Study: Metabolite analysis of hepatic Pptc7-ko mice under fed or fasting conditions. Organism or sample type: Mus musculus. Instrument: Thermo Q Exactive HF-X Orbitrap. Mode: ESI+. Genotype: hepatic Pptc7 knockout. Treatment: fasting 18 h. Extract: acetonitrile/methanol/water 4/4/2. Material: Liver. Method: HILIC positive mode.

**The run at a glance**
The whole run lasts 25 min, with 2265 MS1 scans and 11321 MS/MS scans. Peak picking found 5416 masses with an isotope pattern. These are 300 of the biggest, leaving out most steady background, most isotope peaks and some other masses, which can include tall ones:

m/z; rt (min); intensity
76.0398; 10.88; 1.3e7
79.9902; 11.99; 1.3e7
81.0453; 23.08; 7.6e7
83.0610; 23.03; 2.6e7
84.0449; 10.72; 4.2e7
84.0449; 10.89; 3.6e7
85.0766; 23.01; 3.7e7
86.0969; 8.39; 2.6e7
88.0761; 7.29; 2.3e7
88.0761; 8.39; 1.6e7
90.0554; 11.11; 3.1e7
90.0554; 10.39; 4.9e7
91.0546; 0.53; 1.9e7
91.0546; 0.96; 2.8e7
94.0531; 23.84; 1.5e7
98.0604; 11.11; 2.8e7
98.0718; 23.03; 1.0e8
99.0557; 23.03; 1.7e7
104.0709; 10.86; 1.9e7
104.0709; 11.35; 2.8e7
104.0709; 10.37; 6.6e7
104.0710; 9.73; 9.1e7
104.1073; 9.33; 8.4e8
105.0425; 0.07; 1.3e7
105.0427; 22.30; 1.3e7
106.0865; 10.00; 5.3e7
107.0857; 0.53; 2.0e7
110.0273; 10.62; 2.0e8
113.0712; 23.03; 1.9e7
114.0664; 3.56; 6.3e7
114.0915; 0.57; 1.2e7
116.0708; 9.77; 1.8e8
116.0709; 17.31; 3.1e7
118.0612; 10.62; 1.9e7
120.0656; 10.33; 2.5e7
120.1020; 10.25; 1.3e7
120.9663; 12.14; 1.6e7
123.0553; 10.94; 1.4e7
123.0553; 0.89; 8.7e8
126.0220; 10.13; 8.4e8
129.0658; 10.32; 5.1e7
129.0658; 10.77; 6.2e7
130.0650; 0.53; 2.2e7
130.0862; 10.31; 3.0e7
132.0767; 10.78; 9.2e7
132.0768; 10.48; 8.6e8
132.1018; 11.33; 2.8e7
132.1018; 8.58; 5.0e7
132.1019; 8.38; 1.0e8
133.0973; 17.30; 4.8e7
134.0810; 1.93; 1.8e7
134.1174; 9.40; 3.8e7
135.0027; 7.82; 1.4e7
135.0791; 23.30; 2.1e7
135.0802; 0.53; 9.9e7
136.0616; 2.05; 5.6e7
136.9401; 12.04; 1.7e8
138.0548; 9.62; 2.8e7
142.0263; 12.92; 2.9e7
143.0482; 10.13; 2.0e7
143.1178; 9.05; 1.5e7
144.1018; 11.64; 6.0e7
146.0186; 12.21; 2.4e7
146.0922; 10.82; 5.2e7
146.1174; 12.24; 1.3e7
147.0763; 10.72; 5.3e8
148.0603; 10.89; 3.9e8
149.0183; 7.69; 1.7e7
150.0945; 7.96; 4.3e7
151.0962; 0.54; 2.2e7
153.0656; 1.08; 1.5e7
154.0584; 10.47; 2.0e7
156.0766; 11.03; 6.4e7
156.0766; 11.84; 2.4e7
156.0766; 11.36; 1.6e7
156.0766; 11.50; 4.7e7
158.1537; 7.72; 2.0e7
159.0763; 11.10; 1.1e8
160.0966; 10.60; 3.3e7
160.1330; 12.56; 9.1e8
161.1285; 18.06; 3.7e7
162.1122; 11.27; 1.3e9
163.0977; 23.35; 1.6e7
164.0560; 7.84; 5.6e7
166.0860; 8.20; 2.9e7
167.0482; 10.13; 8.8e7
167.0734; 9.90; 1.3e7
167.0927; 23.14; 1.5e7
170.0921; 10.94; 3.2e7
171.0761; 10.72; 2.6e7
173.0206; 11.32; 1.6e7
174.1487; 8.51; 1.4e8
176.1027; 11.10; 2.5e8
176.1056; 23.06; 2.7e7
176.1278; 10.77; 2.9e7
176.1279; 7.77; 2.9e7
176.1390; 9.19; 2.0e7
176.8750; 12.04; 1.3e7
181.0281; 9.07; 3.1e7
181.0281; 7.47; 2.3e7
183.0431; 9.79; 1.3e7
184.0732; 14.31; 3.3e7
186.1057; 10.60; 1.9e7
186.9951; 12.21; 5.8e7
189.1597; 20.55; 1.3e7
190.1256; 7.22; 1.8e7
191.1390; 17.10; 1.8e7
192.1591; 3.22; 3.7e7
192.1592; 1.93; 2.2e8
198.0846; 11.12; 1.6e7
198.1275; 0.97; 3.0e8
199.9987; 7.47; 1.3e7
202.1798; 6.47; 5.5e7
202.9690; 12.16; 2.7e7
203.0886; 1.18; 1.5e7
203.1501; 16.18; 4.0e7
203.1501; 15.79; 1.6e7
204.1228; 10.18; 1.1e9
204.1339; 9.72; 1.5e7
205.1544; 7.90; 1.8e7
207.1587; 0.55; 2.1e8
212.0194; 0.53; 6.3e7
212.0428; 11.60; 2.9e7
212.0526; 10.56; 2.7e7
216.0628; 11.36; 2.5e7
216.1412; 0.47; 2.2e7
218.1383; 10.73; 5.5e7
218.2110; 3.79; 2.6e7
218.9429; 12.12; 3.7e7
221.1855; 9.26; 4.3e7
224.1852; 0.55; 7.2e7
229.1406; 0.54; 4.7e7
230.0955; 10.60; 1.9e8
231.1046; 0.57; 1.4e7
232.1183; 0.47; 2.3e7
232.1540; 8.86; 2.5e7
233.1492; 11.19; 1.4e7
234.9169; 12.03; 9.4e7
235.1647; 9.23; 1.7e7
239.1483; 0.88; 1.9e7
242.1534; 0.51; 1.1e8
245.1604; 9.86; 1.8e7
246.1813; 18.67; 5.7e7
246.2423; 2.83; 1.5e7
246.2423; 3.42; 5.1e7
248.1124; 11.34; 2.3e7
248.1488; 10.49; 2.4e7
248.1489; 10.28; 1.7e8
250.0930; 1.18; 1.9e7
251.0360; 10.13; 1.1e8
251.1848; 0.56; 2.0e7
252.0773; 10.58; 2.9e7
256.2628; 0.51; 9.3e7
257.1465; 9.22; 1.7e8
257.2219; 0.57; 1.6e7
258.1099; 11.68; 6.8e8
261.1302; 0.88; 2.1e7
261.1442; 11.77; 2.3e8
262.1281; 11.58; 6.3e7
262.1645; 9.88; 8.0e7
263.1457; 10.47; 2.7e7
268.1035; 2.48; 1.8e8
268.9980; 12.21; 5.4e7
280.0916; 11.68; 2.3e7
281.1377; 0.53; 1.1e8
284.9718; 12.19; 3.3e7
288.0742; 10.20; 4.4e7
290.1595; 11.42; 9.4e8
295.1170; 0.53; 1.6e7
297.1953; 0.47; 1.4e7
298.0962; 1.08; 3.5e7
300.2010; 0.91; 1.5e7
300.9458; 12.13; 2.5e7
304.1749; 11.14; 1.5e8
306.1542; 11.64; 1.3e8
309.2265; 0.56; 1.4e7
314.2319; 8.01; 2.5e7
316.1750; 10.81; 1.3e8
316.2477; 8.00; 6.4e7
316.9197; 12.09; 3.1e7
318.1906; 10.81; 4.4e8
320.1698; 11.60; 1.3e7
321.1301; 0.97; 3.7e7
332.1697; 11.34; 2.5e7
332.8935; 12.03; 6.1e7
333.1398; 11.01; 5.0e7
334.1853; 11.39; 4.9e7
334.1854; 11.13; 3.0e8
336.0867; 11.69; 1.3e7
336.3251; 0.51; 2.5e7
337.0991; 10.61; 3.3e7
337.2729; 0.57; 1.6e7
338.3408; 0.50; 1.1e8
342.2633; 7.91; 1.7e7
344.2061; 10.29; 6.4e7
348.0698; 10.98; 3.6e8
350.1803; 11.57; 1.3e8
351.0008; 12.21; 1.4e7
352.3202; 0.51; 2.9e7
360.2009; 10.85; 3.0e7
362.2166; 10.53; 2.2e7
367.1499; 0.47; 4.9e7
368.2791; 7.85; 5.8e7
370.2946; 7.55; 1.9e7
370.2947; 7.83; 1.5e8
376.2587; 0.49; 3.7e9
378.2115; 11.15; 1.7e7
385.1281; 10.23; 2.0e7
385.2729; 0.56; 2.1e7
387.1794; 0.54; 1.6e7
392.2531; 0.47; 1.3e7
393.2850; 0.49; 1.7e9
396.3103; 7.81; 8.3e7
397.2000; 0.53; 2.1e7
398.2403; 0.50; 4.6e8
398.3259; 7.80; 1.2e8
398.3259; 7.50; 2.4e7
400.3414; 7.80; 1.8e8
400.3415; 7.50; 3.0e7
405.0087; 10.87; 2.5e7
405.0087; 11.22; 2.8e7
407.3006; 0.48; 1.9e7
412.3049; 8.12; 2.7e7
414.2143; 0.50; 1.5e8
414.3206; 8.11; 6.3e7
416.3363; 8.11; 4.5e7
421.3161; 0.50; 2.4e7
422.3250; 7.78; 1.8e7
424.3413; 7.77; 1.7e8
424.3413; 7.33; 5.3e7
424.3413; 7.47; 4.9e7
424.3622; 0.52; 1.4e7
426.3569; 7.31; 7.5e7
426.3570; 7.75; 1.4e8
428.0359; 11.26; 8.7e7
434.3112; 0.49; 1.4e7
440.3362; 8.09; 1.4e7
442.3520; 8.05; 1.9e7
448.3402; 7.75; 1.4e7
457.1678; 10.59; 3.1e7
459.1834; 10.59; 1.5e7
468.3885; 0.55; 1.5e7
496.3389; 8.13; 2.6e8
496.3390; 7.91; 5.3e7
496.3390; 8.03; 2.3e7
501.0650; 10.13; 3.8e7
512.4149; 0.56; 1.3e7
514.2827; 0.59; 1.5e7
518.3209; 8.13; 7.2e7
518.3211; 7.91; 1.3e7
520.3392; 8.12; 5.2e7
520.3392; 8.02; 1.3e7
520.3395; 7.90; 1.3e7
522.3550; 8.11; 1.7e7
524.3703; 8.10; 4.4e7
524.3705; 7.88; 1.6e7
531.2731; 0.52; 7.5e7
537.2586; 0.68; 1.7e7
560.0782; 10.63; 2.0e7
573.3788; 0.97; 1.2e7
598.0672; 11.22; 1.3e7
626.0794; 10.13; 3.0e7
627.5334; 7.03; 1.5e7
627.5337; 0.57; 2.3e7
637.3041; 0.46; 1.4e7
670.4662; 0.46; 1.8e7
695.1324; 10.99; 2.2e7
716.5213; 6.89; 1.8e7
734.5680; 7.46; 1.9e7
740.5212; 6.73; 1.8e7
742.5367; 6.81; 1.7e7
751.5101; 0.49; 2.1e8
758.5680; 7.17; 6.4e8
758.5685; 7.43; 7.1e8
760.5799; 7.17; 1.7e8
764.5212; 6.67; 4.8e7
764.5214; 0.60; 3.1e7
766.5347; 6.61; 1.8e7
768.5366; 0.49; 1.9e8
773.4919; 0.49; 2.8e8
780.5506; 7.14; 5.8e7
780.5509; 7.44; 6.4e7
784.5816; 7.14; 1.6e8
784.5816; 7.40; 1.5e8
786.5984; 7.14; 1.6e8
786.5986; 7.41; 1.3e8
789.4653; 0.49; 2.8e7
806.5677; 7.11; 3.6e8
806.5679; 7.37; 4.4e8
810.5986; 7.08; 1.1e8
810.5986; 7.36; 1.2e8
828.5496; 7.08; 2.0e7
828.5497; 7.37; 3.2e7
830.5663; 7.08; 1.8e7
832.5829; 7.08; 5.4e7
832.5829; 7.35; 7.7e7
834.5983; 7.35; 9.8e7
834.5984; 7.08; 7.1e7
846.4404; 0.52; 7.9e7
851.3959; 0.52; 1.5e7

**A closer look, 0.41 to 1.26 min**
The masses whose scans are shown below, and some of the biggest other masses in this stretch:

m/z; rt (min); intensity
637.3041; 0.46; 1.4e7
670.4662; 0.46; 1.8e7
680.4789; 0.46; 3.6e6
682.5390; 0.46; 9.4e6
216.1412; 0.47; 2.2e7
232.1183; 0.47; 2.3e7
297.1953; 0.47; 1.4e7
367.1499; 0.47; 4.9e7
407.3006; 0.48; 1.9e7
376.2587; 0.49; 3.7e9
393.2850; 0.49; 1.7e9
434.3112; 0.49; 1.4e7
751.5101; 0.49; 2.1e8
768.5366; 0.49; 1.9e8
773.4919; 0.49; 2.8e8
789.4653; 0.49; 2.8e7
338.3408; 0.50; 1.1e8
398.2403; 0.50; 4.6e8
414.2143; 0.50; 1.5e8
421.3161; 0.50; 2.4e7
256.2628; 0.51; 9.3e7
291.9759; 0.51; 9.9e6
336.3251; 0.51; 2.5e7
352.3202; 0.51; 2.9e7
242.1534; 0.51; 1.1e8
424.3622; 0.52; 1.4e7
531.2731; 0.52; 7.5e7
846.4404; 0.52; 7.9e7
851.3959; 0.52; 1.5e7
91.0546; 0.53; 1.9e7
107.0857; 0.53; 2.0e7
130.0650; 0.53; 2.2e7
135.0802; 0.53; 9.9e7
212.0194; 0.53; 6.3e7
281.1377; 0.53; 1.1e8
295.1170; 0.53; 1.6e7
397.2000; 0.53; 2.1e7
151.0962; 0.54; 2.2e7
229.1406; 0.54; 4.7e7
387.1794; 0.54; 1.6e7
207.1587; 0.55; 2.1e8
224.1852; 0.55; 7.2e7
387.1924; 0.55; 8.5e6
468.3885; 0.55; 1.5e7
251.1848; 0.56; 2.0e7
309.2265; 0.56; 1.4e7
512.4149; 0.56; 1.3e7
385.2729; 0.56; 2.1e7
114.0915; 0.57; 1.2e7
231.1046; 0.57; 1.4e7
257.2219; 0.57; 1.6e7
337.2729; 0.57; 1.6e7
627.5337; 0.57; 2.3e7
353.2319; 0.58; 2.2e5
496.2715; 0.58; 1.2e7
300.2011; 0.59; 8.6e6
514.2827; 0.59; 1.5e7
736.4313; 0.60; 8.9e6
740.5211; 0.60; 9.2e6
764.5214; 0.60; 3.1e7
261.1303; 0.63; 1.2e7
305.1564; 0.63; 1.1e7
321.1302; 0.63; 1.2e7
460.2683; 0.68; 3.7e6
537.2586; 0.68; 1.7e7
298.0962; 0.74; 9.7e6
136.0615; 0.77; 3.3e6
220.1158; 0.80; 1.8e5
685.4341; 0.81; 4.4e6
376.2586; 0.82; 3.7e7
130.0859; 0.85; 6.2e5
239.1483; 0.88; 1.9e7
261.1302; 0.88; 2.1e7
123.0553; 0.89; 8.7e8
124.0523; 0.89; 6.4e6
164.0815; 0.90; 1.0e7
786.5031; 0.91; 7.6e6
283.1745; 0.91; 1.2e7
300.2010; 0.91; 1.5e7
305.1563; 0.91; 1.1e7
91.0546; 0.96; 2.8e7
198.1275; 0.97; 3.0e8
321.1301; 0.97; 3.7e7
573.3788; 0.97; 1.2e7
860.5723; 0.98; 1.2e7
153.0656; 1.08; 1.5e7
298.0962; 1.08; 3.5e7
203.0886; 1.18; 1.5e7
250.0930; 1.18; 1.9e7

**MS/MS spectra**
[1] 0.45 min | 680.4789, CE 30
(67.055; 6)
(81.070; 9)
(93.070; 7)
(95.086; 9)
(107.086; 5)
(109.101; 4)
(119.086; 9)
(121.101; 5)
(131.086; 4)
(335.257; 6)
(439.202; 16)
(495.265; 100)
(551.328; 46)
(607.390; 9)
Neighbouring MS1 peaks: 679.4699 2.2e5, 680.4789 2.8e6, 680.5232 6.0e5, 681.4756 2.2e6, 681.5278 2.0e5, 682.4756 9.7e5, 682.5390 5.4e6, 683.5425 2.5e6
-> Composition C42H67NO4P+; not identified further. Another ion of the same compound would help confirm this.
Annotated peaks:
  607.390: C38H56O4P+
  551.328: C34H48O4P+
  495.265: C30H40O4P+
  439.202: C26H32O4P+
  131.086: C10H11+
  121.101: C9H13+
  119.086: C9H11+
  109.101: C8H13+
  107.086: C8H11+
  95.086: C7H11+
  93.070: C7H9+
  81.070: C6H9+
  67.055: C5H7+

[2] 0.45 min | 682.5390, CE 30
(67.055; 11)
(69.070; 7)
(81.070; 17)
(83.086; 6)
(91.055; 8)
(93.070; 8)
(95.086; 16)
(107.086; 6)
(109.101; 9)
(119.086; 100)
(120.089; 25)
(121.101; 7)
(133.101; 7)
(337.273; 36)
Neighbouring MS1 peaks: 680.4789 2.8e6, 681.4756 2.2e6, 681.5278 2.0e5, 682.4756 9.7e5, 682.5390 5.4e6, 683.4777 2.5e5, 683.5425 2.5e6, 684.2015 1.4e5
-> C43H72NO5+; most likely C43H68O5 as [M+NH4]+. No structure assigned. Class: Glycerolipids.
Annotated peaks:
  337.273: C21H37O3+
  133.101: C10H13+
  121.101: C9H13+
  119.086: C9H11+
  109.101: C8H13+
  107.086: C8H11+
  95.086: C7H11+
  93.070: C7H9+
  91.055: C7H7+
  83.086: C6H11+
  81.070: C6H9+
  69.070: C5H9+
  67.055: C5H7+

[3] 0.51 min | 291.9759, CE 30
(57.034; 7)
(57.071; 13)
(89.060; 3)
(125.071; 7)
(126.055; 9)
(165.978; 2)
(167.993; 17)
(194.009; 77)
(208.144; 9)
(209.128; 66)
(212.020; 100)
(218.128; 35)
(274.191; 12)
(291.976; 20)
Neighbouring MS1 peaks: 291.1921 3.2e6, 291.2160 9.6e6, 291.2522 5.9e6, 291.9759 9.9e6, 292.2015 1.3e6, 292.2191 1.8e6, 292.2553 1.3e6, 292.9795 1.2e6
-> Precursor loses SO3 to 212.020. No formula scored well. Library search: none.

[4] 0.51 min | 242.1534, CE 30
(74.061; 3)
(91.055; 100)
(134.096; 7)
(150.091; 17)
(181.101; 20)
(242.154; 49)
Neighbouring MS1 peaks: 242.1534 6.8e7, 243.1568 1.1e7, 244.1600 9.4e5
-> Composition C16H20NO+; not identified further. Class: Benzene and substituted derivatives.
Annotated peaks:
  242.154: precursor
  181.101: C14H13+
  150.091: C9H12NO+
  134.096: C9H12N+
  91.055: C7H7+

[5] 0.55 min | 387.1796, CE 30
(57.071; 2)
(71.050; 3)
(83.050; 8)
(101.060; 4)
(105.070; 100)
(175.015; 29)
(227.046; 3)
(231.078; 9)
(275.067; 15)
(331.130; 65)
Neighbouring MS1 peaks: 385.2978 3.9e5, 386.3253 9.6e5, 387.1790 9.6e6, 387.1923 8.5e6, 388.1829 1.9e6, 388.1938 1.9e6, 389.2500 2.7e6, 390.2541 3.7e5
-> C22H27O6+; most likely C22H26O6 as [M+H]+. No structure assigned.

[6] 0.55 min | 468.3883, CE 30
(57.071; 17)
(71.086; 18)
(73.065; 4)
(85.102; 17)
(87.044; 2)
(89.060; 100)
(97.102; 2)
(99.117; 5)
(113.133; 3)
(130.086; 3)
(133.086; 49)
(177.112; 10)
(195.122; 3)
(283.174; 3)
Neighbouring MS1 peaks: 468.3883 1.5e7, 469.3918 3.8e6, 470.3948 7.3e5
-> [M+NH4]+ of C24H50O7; a weak lead is Hexaethylene glycol monododecyl ether, CCCCCCCCCCCCOCCOCCOCCOCCOCCOCCO or something close to it. Class: Organooxygen compounds.
Annotated peaks:
  99.117: C7H15+
  85.102: C6H13+
  73.065: C4H9O+
  71.086: C5H11+
  57.071: C4H9+

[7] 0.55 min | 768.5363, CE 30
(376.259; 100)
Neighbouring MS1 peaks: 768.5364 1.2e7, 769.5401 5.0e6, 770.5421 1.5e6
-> Tentative composition C42H70N7O6+. Another ion of the same compound would help confirm this.
Annotated peaks:
  376.259: C21H34N3O3+

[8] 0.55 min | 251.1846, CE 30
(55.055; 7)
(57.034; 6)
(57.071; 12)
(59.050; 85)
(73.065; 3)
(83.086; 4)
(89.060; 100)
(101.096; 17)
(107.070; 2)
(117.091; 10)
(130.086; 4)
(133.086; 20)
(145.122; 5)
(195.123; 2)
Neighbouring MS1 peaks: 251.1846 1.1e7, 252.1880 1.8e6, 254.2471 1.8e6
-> Likely Tetraethyleneglycol monobutyl ether, CCCCOCCOCCOCCOCCO (C12H26O5, [M+H]+). Class: Organooxygen compounds.
Annotated peaks:
  145.122: C8H17O2+ (piece *CCOCCOCCCC)
  133.086: C6H13O3+ (piece *CCOCCOCCO)
  117.091: C6H13O2+ (piece *OCCOCCCC)
  101.096: C6H13O+ (piece *CCOCCCC)
  89.060: C4H9O2+ (piece *CCOCCO)
  83.086: C6H11+
  59.050: C3H7O+
  57.071: C4H9+ (piece *CCCC)
  57.034: C3H5O+
  55.055: C4H7+
Structure candidates for C12H26O5 [M+H]+, most likely first:
  Tetraethyleneglycol monobutyl ether, CCCCOCCOCCOCCOCCO (0.78)
  none of these (0.22)

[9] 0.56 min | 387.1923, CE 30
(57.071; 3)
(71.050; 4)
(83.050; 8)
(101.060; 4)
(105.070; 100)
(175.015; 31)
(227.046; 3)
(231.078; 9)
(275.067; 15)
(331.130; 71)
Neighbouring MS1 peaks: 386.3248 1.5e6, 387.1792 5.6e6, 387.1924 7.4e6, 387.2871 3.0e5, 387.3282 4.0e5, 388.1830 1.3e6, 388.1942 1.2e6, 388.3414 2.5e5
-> Precursor loses C4H8 to 331.130. Ranked ion formulas (unconfirmed): C19H32O6P+ 0.81. Top candidate: [M+H]+ of C19H31O6P. If C19H32O6P+: assigned ions: 331.130 C15H24O6P+, 275.067 C11H16O6P+, 231.078 C10H16O4P+, 175.015 C6H8O4P+, 105.070 C8H9+, 101.060 C5H9O2+, 83.050 C5H7O+. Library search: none.

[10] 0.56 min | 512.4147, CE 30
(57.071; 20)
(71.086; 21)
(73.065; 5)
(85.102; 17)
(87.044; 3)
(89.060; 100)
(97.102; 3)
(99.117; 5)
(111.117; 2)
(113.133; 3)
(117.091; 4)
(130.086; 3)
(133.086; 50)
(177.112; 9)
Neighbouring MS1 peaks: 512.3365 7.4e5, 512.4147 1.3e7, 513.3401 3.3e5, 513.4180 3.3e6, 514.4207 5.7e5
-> [M+NH4]+ of C26H54O8; a weak lead is Dodecylheptaglycol, CCCCCCCCCCCCOCCOCCOCCOCCOCCOCCOCCO or something close to it. Class: Organooxygen compounds.
Annotated peaks:
  177.112: C8H17O4+
  133.086: C6H13O3+
  99.117: C7H15+
  89.060: C4H9O2+
  85.102: C6H13+
  73.065: C4H9O+
  71.086: C5H11+
  57.071: C4H9+

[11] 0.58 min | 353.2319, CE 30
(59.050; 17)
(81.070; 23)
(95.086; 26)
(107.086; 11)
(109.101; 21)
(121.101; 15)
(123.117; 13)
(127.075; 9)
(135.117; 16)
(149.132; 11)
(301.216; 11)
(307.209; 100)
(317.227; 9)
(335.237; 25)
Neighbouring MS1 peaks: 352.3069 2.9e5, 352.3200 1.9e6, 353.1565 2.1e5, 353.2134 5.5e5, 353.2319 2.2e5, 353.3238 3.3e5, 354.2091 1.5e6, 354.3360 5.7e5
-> Tentative composition C20H33O5+. The spectrum may be mixed.
Annotated peaks:
  149.132: C11H17+
  135.117: C10H15+
  127.075: C7H11O2+
  123.117: C9H15+
  121.101: C9H13+
  109.101: C8H13+
  107.086: C8H11+
  95.086: C7H11+
  81.070: C6H9+
  59.050: C3H7O+

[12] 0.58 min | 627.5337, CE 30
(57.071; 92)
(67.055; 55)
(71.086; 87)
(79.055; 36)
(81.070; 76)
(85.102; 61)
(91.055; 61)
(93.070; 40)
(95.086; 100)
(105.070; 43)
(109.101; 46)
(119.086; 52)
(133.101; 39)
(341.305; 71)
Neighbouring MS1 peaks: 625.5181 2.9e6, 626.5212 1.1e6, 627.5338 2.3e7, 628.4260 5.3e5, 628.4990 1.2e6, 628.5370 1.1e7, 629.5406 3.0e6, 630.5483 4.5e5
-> Tentative composition C41H71O4+.
Annotated peaks:
  341.305: C21H41O3+
  133.101: C10H13+
  119.086: C9H11+
  109.101: C8H13+
  105.070: C8H9+
  95.086: C7H11+
  93.070: C7H9+
  91.055: C7H7+
  85.102: C6H13+
  81.070: C6H9+
  79.055: C6H7+
  71.086: C5H11+
  67.055: C5H7+
  57.071: C4H9+

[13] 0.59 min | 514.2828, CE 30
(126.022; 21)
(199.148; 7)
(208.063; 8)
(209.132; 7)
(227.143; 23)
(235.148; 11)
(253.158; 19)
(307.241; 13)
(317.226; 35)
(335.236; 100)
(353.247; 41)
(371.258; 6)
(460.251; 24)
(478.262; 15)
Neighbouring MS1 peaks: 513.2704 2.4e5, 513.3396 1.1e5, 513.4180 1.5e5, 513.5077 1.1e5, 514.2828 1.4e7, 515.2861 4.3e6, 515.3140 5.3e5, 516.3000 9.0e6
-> Tentatively 7-oxo-taurodeoxycholate, CC(CCC(=O)NCCS(=O)(=O)O)C1CCC2C3C(=O)CC4CC(O)CCC4(C)C3CC(O)C12C (C26H43NO7S, [M+H]+). Class: Steroids and steroid derivatives.
Annotated peaks:
  478.262: C26H40NO5S+
  460.251: C26H38NO4S+
  371.258: C24H35O3+
  353.247: C24H33O2+
  335.236: C24H31O+
  317.226: C24H29+
  307.241: C23H31+
  253.158: C18H21O+
  235.148: C18H19+
  227.143: C16H19O+
  209.132: C16H17+
  208.063: C7H14NO4S+
  199.148: C15H19+
  126.022: C2H8NO3S+
Structure candidates for C26H43NO7S [M+H]+, most likely first:
  7-oxo-taurodeoxycholate, CC(CCC(=O)NCCS(=O)(=O)O)C1CCC2C3C(=O)CC4CC(O)CCC4(C)C3CC(O)C12C (0.53)
  none of these (0.47)

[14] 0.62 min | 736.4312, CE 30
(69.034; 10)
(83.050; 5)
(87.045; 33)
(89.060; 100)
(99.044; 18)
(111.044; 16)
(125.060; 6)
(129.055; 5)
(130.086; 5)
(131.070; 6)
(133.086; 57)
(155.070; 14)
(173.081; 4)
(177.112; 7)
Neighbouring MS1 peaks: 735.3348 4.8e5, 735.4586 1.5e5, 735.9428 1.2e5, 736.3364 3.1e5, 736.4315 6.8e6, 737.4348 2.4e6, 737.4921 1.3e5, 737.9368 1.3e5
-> C32H66NO17+; most likely C32H62O17 as [M+NH4]+. No structure assigned.
Annotated peaks:
  177.112: C8H17O4+
  173.081: C8H13O4+
  155.070: C8H11O3+
  133.086: C6H13O3+
  131.070: C6H11O3+
  129.055: C6H9O3+
  125.060: C7H9O2+
  111.044: C6H7O2+
  99.044: C5H7O2+
  89.060: C4H9O2+
  87.045: C4H7O2+
  83.050: C5H7O+
  69.034: C4H5O+
Structure candidates for C32H62O17 [M+NH4]+, most likely first:
  OCCOCCOCCOCCOCCOCCOCCOC1COC2C(OCCOCCOCCOCCOCCOCCO)COC12 (in silico) (0.12)
  none of these (0.88)

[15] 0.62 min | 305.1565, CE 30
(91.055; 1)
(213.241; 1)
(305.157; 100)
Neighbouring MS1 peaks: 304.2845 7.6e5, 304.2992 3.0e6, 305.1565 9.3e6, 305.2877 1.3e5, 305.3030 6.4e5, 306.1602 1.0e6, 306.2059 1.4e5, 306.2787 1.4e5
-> Composition C12H26NaO7+; not identified further. Another ion of the same compound would help confirm this.

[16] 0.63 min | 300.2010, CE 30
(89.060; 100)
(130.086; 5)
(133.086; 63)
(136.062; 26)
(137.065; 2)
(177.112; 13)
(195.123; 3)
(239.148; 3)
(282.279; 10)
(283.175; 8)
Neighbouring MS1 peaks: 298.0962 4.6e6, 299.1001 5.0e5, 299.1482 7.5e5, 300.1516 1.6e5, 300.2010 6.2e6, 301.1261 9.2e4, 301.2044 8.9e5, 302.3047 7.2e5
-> Hexaethylene glycol, OCCOCCOCCOCCOCCOCCO; C12H26O7, [M+NH4]+. No standard was run. Class: Organooxygen compounds.
Annotated peaks:
  283.175: C12H27O7+
  133.086: C6H13O3+ (piece *CCOCCOCCO)
  89.060: C4H9O2+ (piece *CCOCCO)
Structure candidates for C12H26O7 [M+NH4]+, most likely first:
  Hexaethylene glycol, OCCOCCOCCOCCOCCOCCO (0.92)
  none of these (0.08)

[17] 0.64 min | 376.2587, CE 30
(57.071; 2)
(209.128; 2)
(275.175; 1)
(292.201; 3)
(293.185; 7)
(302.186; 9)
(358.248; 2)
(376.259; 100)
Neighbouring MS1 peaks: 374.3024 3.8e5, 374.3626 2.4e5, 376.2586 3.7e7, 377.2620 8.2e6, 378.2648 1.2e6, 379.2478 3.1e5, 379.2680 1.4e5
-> Composition C21H34N3O3+; not identified further. Class: Benzene and substituted derivatives.
Annotated peaks:
  376.259: precursor
  358.248: C21H32N3O2+
  302.186: C17H24N3O2+
  293.185: C16H25N2O3+
  292.201: C16H26N3O2+
  275.175: C16H23N2O2+
  209.128: C11H17N2O2+
  57.071: C4H9+

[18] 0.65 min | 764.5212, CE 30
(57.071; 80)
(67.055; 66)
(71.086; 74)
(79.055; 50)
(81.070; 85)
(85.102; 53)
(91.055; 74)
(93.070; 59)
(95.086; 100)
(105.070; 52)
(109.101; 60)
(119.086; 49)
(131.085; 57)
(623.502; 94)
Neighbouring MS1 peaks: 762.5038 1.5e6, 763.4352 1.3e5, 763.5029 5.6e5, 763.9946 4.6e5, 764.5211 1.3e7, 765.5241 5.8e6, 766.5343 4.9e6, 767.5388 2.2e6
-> Level 3: PE 38:6 | C43H74NO8P | [M+H]+.
Annotated peaks:
  131.085: C10H11+
  119.086: C9H11+
  109.101: C8H13+
  105.070: C8H9+
  95.086: C7H11+
  93.070: C7H9+
  91.055: C7H7+
  85.102: C6H13+
  81.070: C6H9+
  79.055: C6H7+
  71.086: C5H11+
  67.055: C5H7+
  57.071: C4H9+

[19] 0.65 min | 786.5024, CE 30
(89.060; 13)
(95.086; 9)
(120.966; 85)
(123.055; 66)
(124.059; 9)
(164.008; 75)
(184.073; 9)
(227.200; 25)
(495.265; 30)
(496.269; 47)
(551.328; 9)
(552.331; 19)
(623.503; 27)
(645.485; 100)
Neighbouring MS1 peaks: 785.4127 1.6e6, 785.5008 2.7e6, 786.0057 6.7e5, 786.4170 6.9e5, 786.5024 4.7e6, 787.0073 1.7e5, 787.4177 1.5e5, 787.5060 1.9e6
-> Tentative composition C43H74NNaO8P+.

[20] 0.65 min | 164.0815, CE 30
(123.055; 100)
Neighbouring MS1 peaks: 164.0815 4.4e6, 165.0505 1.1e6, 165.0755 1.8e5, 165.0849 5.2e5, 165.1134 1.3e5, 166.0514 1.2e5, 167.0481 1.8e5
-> Composition C8H10N3O+; not identified further.
Annotated peaks:
  123.055: C6H7N2O+

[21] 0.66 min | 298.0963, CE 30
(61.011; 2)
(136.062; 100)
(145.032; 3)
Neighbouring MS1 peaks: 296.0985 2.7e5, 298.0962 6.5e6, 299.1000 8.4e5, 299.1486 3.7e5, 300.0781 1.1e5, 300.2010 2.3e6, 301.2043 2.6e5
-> Neutral formula C11H15N5O3S ([M+H]+); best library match 5'-methylthioadenosine, SMILES CSCC1OC(n2cnc3c(N)ncnc32)C(O)C1O. No standard was run, so an isomer is possible. Class: Nucleosides, nucleotides, and analogues / 5-deoxyribonucleosides.
Annotated peaks:
  145.032: C6H9O2S+
  136.062: C5H6N5+ protonated adenine
  61.011: C2H5S+

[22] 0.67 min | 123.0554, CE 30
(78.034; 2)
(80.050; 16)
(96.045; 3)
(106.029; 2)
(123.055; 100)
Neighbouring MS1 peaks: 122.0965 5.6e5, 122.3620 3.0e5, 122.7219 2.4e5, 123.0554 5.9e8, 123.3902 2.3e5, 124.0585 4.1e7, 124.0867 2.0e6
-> [M+H]+ of C6H6N2O; probably Nicotinamide, NC(=O)c1cccnc1 or a near isomer. Class: Pyridines and derivatives.
Annotated peaks:
  123.055: precursor
  106.029: C6H4NO+
  96.045: C5H6NO+
  80.050: C5H6N+
  78.034: C5H4N+
Structure candidates for C6H6N2O [M+H]+, most likely first:
  Nicotinamide, NC(=O)c1cccnc1 (0.22)
  none of these (0.78)

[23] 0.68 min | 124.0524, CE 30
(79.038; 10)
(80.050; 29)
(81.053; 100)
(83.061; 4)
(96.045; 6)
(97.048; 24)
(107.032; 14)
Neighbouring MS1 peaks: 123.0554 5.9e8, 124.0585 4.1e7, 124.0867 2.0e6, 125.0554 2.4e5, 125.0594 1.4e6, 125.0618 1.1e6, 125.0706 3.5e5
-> Low-mass fragments fit 96.045 C5H6NO+, 80.050 C5H6N+. No formula scored well. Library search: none. The spectrum may be mixed.

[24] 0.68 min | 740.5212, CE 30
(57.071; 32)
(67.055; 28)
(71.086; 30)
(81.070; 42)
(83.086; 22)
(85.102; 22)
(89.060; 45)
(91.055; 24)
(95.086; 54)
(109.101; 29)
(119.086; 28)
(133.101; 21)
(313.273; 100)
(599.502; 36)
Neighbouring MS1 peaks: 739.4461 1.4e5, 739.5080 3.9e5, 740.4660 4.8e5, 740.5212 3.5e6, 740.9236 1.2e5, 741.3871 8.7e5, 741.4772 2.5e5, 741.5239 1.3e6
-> Fragments are those of a phosphatidylethanolamine. Mass fits PE 36:4, C41H74NO8P, as [M+H]+.
Annotated peaks:
  599.502: C39H67O4+
  313.273: C19H37O3+
  133.101: C10H13+
  119.086: C9H11+
  109.101: C8H13+
  95.086: C7H11+
  91.055: C7H7+
  85.102: C6H13+
  83.086: C6H11+
  81.070: C6H9+
  71.086: C5H11+
  67.055: C5H7+
  57.071: C4H9+

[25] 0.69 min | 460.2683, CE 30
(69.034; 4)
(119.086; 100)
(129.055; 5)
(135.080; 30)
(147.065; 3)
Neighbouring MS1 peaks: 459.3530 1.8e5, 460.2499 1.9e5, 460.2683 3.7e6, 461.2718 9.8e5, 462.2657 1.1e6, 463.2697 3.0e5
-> Ranked ion formulas (unconfirmed): C26H38NO6+ 0.87. If C26H38NO6+: fragment formulas: 135.080 C9H11O+, 129.055 C6H9O3+, 119.086 C9H11+. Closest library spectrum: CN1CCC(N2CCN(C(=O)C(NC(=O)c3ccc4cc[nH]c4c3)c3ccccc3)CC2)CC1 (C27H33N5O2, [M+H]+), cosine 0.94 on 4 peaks; too weak to name it.

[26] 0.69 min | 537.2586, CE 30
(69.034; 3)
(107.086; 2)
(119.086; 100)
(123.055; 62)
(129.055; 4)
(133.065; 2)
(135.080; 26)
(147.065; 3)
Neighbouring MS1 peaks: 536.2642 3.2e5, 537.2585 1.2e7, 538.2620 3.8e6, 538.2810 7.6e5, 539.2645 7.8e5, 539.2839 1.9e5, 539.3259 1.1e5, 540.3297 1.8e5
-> Ranked ion formulas (unconfirmed): C30H37N2O7+ 0.71. If C30H37N2O7+: assigned product ions: 135.080 C9H11O+, 123.055 C6H7N2O+, 119.086 C9H11+. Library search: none.

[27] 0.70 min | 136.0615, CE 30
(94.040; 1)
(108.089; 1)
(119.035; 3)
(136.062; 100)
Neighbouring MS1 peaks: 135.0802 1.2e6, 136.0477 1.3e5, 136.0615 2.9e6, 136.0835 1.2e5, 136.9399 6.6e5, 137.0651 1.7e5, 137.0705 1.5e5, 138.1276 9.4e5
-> Composition C5H6N5+; not identified further.
Annotated peaks:
  136.062: precursor
  119.035: C5H3N4+
  94.040: C4H4N3+

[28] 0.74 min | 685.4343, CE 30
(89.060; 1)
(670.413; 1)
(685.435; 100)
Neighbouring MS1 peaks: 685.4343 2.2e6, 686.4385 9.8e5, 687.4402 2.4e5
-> Likely Tris(2,4-di-tert-butylphenyl)phosphate, CC(C)(C)c1ccc(OP(=O)(Oc2ccc(C(C)(C)C)cc2C(C)(C)C)Oc2ccc(C(C)(C)C)cc2C(C)(C)C)c(C(C)(C)C)c1 (C42H63O4P, [M+Na]+). Class: Organic phosphoric acids and derivatives. Another ion of the same compound would help confirm this.
Annotated peaks:
  685.435: precursor
  670.413: C41H60NaO4P+•

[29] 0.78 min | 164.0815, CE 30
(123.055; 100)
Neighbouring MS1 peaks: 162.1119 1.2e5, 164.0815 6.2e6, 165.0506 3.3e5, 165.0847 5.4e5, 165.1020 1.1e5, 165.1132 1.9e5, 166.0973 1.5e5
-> Composition C8H10N3O+; not identified further. This scan alone may not settle the call.
Annotated peaks:
  123.055: C6H7N2O+

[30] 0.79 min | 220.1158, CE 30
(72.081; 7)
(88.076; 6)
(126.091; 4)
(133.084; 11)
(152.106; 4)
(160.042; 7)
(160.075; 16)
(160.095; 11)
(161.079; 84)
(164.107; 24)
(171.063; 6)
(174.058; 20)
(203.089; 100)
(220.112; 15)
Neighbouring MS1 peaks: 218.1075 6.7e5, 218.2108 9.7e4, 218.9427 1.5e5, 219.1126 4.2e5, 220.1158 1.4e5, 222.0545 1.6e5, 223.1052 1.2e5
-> Precursor loses NH3 to 203.089, C2H4O2 to 160.095. No formula scored well. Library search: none.

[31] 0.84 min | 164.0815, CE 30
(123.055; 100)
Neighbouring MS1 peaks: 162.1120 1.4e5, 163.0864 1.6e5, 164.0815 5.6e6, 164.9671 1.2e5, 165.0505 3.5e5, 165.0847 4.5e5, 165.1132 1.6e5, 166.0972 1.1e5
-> Composition C8H10N3O+; not identified further. This scan alone may not settle the call.
Annotated peaks:
  123.055: C6H7N2O+

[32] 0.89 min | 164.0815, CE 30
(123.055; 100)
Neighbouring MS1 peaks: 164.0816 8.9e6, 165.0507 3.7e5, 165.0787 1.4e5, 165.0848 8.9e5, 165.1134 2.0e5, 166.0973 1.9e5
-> Composition C8H10N3O+; not identified further. This scan alone may not settle the call.
Annotated peaks:
  123.055: C6H7N2O+

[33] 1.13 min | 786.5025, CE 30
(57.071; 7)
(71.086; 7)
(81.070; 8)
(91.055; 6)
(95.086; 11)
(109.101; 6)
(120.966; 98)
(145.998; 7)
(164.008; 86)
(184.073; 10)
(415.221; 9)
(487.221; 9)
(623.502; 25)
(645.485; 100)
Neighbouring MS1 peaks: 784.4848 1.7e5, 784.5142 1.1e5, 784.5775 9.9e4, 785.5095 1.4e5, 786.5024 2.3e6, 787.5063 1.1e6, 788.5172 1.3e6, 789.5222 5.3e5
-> Composition C43H74NNaO8P+; not identified further.

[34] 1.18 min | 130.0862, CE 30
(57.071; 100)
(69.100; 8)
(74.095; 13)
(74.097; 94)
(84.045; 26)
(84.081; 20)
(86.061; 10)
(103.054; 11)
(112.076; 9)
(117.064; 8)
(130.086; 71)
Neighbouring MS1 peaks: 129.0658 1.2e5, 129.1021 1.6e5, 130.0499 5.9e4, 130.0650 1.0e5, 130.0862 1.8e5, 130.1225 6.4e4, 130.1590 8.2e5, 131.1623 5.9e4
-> Tentatively N-(2-methylpropyl)-2-oxoacetamide, CC(C)CNC(=O)C=O (C6H11NO2, [M+H]+). The spectrum may be mixed.
Annotated peaks:
  130.086: precursor
  112.076: C6H10NO+
  86.061: C4H8NO+
  84.081: C5H10N+
  84.045: C4H6NO+
  74.097: C4H12N+
  57.071: C4H9+
Structure candidates for C6H11NO2 [M+H]+, most likely first:
  N-(2-methylpropyl)-2-oxoacetamide, CC(C)CNC(=O)C=O (0.58)
  none of these (0.42)

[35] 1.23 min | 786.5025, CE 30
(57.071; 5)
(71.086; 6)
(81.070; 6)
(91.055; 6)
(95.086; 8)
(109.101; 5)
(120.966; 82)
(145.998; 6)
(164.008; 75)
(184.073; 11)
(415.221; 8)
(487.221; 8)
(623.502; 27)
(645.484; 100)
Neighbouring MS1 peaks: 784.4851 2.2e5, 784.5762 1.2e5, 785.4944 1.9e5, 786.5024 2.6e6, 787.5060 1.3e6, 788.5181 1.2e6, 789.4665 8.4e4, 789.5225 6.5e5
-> Composition C43H74NNaO8P+; not identified further.

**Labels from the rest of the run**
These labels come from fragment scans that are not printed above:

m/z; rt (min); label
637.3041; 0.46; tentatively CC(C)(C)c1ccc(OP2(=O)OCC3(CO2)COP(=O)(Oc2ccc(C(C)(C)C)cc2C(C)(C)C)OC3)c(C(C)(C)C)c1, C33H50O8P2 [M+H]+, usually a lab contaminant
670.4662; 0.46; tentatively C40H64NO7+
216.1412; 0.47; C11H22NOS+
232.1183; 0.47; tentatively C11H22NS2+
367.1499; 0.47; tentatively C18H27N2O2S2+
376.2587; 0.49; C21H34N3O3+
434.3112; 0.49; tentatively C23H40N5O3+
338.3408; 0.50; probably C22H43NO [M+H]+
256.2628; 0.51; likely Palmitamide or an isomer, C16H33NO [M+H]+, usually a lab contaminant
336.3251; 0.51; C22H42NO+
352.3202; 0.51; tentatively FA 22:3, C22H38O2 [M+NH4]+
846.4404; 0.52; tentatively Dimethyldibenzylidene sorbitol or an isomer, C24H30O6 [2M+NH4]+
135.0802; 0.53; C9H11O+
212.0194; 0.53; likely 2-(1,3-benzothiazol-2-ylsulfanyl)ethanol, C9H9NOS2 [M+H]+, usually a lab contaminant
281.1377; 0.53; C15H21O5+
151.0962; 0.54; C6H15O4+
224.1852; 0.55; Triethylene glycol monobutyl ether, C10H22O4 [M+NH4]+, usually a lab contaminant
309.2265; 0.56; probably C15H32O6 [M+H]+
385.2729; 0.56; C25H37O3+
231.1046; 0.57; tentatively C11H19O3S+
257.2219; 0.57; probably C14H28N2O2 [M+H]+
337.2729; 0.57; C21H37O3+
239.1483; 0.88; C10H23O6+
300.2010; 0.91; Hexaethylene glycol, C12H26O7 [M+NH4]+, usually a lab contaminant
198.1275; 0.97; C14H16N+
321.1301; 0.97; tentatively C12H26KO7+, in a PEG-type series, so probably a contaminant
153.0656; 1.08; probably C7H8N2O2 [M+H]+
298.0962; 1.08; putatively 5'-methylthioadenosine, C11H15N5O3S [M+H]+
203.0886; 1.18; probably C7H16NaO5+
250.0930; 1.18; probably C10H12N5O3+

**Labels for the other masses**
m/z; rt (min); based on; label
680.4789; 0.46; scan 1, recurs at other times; probably C42H67NO4P+ (perhaps background, or a peak's tail)
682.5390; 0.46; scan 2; probably C43H68O5 [M+NH4]+
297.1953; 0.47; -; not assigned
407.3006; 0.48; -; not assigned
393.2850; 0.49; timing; probably [M+NH4]+ of the molecule that gives 376.2587 (C21H33N3O3)
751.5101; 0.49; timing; probably [M+H]+ of the molecule that gives 768.5366 (tentatively C42H66N6O6)
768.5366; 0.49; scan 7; tentatively C42H70N7O6+, which with 751.5101, 773.4919 and 789.4653 fits [M+NH4]+ of C42H66N6O6
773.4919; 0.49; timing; probably [M+Na]+ of the molecule that gives 768.5366 (tentatively C42H66N6O6)
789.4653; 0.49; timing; probably [M+K]+ of the molecule that gives 768.5366 (tentatively C42H66N6O6)
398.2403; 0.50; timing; probably [M+Na]+ of the molecule that gives 376.2587 (C21H33N3O3)
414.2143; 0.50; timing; probably [M+K]+ of the molecule that gives 376.2587 (C21H33N3O3)
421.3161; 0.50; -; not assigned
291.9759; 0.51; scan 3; not assigned
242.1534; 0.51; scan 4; C16H20NO+
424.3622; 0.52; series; probably a PEG-type polymer or detergent, in a series with steps of C2H4O
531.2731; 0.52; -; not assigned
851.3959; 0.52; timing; probably [2M+Na]+ of the molecule that gives 846.4404 (tentatively Dimethyldibenzylidene sorbitol or an isomer)
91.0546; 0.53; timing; probably an in-source fragment of the molecule that gives 242.1534 (C16H20NO+)
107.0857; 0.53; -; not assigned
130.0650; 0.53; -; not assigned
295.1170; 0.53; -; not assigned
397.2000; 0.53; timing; probably [M+H-H2O]+ of the molecule that gives 846.4404 (tentatively Dimethyldibenzylidene sorbitol or an isomer)
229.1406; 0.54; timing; probably [M+Na]+ of the molecule that gives 224.1852 (Triethylene glycol monobutyl ether), usually a lab contaminant
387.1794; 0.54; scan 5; probably C22H26O6 [M+H]+
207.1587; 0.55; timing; probably [M+H]+ of the molecule that gives 224.1852 (Triethylene glycol monobutyl ether), usually a lab contaminant
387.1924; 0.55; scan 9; not assigned
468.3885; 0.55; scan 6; tentatively Hexaethylene glycol monododecyl ether or an isomer, C24H50O7 [M+NH4]+, usually a lab contaminant
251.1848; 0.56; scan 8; likely Tetraethyleneglycol monobutyl ether, C12H26O5 [M+H]+, usually a lab contaminant
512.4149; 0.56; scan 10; tentatively Dodecylheptaglycol or an isomer, C26H54O8 [M+NH4]+, usually a lab contaminant
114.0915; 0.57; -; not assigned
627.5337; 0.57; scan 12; tentatively C41H71O4+
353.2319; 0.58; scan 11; tentatively C20H33O5+ (the spectrum may be mixed)
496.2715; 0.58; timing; probably [M+H-H2O]+ of the molecule that gives 514.2827 (tentatively 7-oxo-taurodeoxycholate)
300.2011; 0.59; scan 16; Hexaethylene glycol, C12H26O7 [M+NH4]+, usually a lab contaminant
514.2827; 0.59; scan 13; tentatively 7-oxo-taurodeoxycholate, C26H43NO7S [M+H]+
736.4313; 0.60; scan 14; probably C32H62O17 [M+NH4]+, in a PEG-type series, so probably a contaminant
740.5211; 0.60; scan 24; PE 36:4, C41H74NO8P [M+H]+
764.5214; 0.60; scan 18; PE 38:6, C43H74NO8P [M+H]+
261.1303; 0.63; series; probably a PEG-type polymer or detergent, in a series with steps of C2H4O
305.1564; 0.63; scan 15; probably C12H26NaO7+, in a PEG-type series, so probably a contaminant
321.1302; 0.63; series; probably a PEG-type polymer or detergent, in a series with steps of C2H4O
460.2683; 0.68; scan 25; not assigned
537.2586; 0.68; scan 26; not assigned
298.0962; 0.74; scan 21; putatively 5'-methylthioadenosine, C11H15N5O3S [M+H]+
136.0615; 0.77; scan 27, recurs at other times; C5H6N5+ (perhaps background, or a peak's tail)
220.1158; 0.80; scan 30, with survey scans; probably an isotope peak of 219.1125
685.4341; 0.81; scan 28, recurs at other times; likely Tris(2,4-di-tert-butylphenyl)phosphate, C42H63O4P [M+Na]+, usually a lab contaminant (perhaps background, or a peak's tail)
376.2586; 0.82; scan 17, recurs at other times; C21H34N3O3+ (perhaps background, or a peak's tail)
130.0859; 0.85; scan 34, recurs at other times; tentatively N-(2-methylpropyl)-2-oxoacetamide, C6H11NO2 [M+H]+ (the spectrum may be mixed) (perhaps background, or a peak's tail)
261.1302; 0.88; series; probably a PEG-type polymer or detergent, in a series with steps of C2H4O
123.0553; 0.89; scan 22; likely Nicotinamide or an isomer, C6H6N2O [M+H]+
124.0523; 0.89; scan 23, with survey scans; probably an isotope peak of 123.0553
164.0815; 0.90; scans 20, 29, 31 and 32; C8H10N3O+
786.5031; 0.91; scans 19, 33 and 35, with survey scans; probably an isotope peak of 785.4999, and not the ion that its scan alone suggests
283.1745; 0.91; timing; probably [M+H]+ of the molecule that gives 300.2010 (Hexaethylene glycol), usually a lab contaminant
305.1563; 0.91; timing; probably [M+Na]+ of the molecule that gives 300.2010 (Hexaethylene glycol), usually a lab contaminant
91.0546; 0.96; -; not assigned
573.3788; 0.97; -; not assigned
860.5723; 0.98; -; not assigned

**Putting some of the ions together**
- At 0.49 min, 4 masses probably come from one molecule, C42H66N6O6: 768.5366 [M+NH4]+, 751.5101 [M+H]+, 773.4919 [M+Na]+ and 789.4653 [M+K]+.
- At 0.49 min, 4 masses probably come from one molecule, C21H33N3O3: 376.2587 [M+H]+, 398.2403 [M+Na]+, 393.2850 [M+NH4]+ and 414.2143 [M+K]+.
- At 0.52 min, 3 masses probably come from one molecule, tentatively Dimethyldibenzylidene sorbitol or an isomer (C24H30O6): 846.4404 [2M+NH4]+, 397.2000 [M+H-H2O]+ and 851.3959 [2M+Na]+.
- At 0.55 min, 3 masses probably come from one molecule, Triethylene glycol monobutyl ether (C10H22O4), usually a lab contaminant: 224.1852 [M+NH4]+, 207.1587 [M+H]+ and 229.1406 [M+Na]+.
- At 0.59 min, 2 masses probably come from one molecule, tentatively 7-oxo-taurodeoxycholate (C26H43NO7S): 514.2827 [M+H]+ and 496.2715 [M+H-H2O]+.
- At 0.91 min, 3 masses probably come from one molecule, Hexaethylene glycol (C12H26O7), usually a lab contaminant: 300.2010 [M+NH4]+, 283.1745 [M+H]+ and 305.1563 [M+Na]+.